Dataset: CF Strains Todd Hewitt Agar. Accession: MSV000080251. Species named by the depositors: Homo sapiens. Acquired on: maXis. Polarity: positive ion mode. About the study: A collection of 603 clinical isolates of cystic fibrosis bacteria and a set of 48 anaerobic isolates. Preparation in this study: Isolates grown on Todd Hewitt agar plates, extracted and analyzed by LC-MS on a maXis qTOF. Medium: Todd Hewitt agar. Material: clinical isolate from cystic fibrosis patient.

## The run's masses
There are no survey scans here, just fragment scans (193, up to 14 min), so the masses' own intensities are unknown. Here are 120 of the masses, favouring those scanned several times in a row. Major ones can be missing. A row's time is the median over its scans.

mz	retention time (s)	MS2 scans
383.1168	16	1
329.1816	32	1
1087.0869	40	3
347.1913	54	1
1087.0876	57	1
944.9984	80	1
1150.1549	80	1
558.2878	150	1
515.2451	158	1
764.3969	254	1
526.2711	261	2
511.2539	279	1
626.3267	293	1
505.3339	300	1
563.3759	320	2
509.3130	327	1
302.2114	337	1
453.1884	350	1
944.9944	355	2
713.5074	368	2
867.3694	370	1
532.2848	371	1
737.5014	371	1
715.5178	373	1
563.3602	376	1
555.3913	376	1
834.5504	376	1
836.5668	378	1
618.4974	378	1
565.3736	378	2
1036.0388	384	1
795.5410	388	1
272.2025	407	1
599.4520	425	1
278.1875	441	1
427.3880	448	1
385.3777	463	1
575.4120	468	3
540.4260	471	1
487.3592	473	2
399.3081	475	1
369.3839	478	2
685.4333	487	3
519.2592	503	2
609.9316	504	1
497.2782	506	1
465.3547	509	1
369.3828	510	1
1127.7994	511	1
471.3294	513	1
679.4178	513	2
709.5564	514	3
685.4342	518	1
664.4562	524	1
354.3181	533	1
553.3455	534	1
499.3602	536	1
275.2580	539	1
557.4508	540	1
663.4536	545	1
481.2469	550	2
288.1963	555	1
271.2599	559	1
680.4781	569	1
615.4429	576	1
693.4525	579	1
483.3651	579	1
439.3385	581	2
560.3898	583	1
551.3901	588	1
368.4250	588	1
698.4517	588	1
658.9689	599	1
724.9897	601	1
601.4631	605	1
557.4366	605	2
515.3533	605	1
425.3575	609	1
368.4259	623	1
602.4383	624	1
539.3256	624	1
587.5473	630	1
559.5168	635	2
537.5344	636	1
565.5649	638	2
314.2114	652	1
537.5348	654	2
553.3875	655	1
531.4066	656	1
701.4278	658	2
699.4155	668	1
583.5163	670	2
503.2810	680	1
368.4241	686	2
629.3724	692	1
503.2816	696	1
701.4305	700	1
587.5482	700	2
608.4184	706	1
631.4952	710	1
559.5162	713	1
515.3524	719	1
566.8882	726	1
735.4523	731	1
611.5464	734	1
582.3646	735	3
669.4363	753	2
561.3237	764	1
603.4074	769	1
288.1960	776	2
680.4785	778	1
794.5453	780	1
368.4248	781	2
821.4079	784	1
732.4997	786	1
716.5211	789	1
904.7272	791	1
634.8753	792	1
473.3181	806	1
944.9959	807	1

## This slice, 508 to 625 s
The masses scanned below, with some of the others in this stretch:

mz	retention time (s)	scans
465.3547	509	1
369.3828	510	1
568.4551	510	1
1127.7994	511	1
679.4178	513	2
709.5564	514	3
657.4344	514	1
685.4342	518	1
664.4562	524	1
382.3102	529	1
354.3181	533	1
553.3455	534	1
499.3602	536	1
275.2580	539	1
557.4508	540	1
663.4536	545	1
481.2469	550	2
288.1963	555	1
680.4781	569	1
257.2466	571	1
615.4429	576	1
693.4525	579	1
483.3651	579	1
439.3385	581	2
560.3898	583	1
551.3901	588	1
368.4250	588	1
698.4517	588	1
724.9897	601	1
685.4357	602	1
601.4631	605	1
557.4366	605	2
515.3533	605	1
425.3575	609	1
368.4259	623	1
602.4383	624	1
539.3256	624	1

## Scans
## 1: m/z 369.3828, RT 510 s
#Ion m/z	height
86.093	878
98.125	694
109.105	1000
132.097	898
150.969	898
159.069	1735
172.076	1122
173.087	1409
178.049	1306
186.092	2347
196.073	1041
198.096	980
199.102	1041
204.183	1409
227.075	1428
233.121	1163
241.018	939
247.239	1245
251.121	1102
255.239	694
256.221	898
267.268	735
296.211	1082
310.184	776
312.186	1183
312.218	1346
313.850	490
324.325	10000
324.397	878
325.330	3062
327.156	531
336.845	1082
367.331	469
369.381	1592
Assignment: Likely formula C23H48N2O ([M+H]+, ion C23H49N2O+).

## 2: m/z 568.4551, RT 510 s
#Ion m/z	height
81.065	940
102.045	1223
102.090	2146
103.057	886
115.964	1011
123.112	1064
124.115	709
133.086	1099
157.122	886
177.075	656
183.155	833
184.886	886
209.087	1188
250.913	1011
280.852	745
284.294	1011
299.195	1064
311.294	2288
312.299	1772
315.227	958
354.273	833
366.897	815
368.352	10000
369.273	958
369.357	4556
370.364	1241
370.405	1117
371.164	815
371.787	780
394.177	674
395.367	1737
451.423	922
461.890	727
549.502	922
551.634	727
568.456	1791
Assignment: Likely formula C33H61NO6 ([M+H]+, ion C33H62NO6+). A better scan would help confirm this.
Structure candidates for C33H61NO6 [M+H]+, most likely first:
  CCCCCCCCCCCCCCCCCC(=O)OCCN1C(C)(C)CC(OC(=O)CCC(=O)O)CC1(C)C (in silico), p=0.15
  none of these, p=0.85
Annotated peaks:
  102.090 C5H12NO+
  157.122 C9H17O2+
  177.075 C7H13O5+
  284.294 C18H38NO+
  311.294 C20H39O2+
  368.352 C23H46NO2+
  370.364 C23H48NO2+
  370.405 C24H52NO+
  568.456 precursor

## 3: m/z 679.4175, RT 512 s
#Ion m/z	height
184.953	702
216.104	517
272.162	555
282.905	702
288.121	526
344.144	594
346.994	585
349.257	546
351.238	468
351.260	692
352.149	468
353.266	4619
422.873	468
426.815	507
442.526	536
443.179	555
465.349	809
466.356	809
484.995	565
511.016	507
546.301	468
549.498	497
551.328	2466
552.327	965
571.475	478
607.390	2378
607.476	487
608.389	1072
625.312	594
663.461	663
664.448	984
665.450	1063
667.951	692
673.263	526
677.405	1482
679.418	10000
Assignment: Tentative composition C39H60NaO8+. Another ion of the same compound would help confirm this.

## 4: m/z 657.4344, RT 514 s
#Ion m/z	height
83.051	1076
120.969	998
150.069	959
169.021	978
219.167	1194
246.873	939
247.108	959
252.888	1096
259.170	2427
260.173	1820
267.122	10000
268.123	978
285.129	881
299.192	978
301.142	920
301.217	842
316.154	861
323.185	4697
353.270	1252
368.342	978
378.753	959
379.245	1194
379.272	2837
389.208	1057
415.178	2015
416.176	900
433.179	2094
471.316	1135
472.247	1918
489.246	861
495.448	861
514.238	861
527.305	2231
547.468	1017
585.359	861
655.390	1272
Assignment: Tentatively CC(C)(C)c1cc(CCC(=O)OCC(CO)(CO)COC(=O)CCc2cc(C(C)(C)C)c(O)c(C(C)(C)C)c2)cc(C(C)(C)C)c1O (C39H60O8, [M+H]+). Likely class: Benzene and substituted derivatives. A better scan would help confirm this.
Structure candidates for C39H60O8 [M+H]+, most likely first:
  CC(C)(C)c1cc(CCC(=O)OCC(CO)(CO)COC(=O)CCc2cc(C(C)(C)C)c(O)c(C(C)(C)C)c2)cc(C(C)(C)C)c1O, p=0.59
  CC(C)(C)c1cc(CCC(=O)OCC(C)(COC(=O)CCc2cc(C(C)(C)C)c(O)c(C(C)(C)C)c2)C(O)O)cc(C(C)(C)C)c1O, p=0.05
  none of these, p=0.36
Annotated peaks:
  259.170 C17H23O2+
  267.122 C14H19O5+
  301.142 C18H21O4+
  301.217 C20H29O2+
  323.185 C18H27O5+
  353.270 C21H37O4+
  379.245 C22H35O5+
  489.246 C27H37O8+

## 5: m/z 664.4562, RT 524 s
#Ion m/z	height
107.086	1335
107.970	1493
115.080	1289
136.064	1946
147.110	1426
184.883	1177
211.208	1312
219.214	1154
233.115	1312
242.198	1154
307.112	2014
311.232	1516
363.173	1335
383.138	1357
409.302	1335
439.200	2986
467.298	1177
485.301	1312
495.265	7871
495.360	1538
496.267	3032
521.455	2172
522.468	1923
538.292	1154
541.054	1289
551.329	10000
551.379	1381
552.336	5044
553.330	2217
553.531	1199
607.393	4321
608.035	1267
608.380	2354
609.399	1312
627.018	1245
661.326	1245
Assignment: Tentative composition C42H64O4P+. What was isolated is the M+1 isotope of that ion.

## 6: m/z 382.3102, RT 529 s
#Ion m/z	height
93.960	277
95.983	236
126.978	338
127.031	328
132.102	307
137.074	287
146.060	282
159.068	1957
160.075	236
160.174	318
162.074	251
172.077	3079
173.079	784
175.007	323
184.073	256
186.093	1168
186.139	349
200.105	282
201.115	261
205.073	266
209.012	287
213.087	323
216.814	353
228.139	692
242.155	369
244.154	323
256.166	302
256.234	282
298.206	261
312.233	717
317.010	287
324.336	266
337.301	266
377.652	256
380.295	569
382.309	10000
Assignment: Likely formula C26H39NO ([M+H]+, ion C26H40NO+).

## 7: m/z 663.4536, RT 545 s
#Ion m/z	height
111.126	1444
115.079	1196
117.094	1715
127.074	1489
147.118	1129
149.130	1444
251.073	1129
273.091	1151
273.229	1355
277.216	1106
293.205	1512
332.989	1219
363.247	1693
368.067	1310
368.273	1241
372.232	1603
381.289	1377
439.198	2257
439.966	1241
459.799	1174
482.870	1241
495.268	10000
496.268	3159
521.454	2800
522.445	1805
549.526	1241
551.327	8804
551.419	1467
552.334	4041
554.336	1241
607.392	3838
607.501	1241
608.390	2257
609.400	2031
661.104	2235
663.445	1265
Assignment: Likely Tris(2,4-di-tert-butylphenyl)phosphate, CC(C)(C)c1ccc(OP(=O)(Oc2ccc(C(C)(C)C)cc2C(C)(C)C)Oc2ccc(C(C)(C)C)cc2C(C)(C)C)c(C(C)(C)C)c1 or a close isomer (C42H63O4P, [M+H]+).

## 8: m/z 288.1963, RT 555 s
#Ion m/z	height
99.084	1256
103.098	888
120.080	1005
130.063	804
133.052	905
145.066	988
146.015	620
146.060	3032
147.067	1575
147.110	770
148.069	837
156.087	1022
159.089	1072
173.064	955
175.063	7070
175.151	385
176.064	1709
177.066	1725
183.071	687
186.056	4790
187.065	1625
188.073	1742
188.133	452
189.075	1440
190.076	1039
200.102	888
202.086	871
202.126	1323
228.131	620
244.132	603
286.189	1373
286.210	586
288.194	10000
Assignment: The ion is C18H26NO2+.

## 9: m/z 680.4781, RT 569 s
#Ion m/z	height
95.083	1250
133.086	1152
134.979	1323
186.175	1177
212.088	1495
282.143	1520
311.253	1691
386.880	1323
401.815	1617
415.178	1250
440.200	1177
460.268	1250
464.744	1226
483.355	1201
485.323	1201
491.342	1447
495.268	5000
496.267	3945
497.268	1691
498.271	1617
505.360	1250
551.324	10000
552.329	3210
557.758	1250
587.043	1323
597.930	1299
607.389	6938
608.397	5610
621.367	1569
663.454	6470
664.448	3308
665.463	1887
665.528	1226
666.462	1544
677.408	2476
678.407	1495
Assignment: Tentative composition C42H67NO4P+. Likely class: Organic phosphoric acids and derivatives.
Annotated peaks:
  440.200 C25H31NO4P+
  483.355 C28H52O4P+
  495.268 C30H40O4P+
  551.324 C34H48O4P+
  607.389 C38H56O4P+ (C4H11N lost)
  663.454 C42H64O4P+ (NH3 lost)
  664.448 C41H63NO4P+ (CH4 lost)
  666.462 C41H65NO4P+ (CH2 lost)

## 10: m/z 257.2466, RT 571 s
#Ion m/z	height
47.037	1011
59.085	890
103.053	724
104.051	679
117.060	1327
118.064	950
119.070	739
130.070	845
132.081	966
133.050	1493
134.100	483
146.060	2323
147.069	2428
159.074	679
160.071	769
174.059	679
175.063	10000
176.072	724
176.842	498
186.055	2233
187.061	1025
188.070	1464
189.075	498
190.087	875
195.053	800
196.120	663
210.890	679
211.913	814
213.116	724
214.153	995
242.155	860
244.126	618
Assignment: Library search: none. No confident formula. Small ions: 59.085 C4H11+.

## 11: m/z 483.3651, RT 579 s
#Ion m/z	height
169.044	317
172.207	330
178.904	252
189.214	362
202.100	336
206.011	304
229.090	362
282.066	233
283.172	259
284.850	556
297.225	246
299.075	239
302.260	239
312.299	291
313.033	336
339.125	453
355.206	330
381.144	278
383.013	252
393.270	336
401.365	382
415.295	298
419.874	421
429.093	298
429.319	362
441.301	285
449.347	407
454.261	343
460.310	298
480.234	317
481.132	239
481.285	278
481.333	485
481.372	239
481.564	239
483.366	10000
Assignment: Tentative composition C26H52NaO6+. Another ion of the same compound would help confirm this.

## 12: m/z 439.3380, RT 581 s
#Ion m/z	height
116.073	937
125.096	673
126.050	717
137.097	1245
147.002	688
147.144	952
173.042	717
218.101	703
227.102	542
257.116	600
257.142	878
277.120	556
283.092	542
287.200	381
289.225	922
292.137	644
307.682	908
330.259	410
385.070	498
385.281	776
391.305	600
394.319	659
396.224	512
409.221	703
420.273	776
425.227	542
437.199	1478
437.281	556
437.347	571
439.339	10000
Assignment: Tentative composition C24H48NaO5+. Another ion of the same compound would help confirm this.

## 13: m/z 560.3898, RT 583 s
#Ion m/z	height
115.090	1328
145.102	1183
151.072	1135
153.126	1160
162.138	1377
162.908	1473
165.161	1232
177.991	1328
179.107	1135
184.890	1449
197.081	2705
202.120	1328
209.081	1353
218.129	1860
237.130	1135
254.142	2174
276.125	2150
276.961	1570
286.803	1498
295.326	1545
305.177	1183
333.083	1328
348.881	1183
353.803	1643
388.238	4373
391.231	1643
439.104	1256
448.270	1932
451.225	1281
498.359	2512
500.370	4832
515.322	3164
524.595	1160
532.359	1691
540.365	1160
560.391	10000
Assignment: Tentative composition C31H55NNaO6+. A better scan would help confirm this.

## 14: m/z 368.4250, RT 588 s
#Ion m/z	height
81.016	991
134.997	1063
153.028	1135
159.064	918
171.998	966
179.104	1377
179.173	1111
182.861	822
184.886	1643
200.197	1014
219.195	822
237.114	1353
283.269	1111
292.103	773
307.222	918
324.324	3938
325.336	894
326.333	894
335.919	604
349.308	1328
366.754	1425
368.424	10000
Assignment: Tentative composition C25H54N+. A better scan would help confirm this. Some main peaks are unassigned, so the spectrum may be mixed.

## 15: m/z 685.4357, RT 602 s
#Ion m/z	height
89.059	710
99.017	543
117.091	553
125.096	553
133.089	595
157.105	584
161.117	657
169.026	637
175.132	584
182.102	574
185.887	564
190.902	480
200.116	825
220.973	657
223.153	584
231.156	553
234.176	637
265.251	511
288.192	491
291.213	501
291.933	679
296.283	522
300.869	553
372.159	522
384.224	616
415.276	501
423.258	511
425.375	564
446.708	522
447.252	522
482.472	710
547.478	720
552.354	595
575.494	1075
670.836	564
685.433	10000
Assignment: The ion is C42H63NaO4P+. Another ion of the same compound would help confirm this.

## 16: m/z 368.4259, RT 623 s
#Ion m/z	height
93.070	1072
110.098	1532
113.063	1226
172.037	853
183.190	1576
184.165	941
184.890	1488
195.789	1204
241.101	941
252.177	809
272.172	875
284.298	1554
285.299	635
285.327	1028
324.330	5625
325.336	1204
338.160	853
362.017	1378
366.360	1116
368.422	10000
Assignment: Tentative composition C25H54N+. A better scan would help confirm this. Some main peaks are unassigned, so the spectrum may be mixed.

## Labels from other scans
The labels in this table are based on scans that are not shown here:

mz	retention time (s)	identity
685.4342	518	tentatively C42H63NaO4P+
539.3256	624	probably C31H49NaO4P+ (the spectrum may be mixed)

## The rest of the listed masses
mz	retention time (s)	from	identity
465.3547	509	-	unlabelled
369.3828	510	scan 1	probably C23H48N2O [M+H]+
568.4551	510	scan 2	probably C33H61NO6 [M+H]+
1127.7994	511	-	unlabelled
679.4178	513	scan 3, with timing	probably [M+Na]+ of the molecule that gives 657.4344 (C39H60O8), usually a lab contaminant
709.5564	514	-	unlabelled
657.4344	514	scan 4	tentatively CC(C)(C)c1cc(CCC(=O)OCC(CO)(CO)COC(=O)CCc2cc(C(C)(C)C)c(O)c(C(C)(C)C)c2)cc(C(C)(C)C)c1O, C39H60O8 [M+H]+, usually a lab contaminant
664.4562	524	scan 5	perhaps an isotope peak of C42H64O4P+
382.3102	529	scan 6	probably C26H39NO [M+H]+
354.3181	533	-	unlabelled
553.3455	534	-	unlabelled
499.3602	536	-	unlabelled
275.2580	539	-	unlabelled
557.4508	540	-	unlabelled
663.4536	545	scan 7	likely Tris(2,4-di-tert-butylphenyl)phosphate or an isomer, C42H63O4P [M+H]+, usually a lab contaminant
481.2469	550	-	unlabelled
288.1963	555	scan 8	probably C18H26NO2+
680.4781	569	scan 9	tentatively C42H67NO4P+
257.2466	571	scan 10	unlabelled
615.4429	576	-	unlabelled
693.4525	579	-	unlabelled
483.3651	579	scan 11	tentatively C26H52NaO6+
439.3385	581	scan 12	tentatively C24H48NaO5+
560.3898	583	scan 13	tentatively C31H55NNaO6+
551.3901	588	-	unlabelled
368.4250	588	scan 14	tentatively C25H54N+ (the spectrum may be mixed)
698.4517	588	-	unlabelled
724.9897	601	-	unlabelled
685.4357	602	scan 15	probably C42H63NaO4P+
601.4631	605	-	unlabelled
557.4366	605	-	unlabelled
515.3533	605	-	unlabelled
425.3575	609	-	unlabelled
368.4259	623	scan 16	tentatively C25H54N+ (the spectrum may be mixed)
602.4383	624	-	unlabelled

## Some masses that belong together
- At 514 s, 2 masses probably come from one molecule, tentatively CC(C)(C)c1cc(CCC(=O)OCC(CO)(CO)COC(=O)CCc2cc(C(C)(C)C)c(O)c(C(C)(C)C)c2)cc(C(C)(C)C)c1O (C39H60O8), usually a lab contaminant: 657.4344 [M+H]+ and 679.4178 [M+Na]+.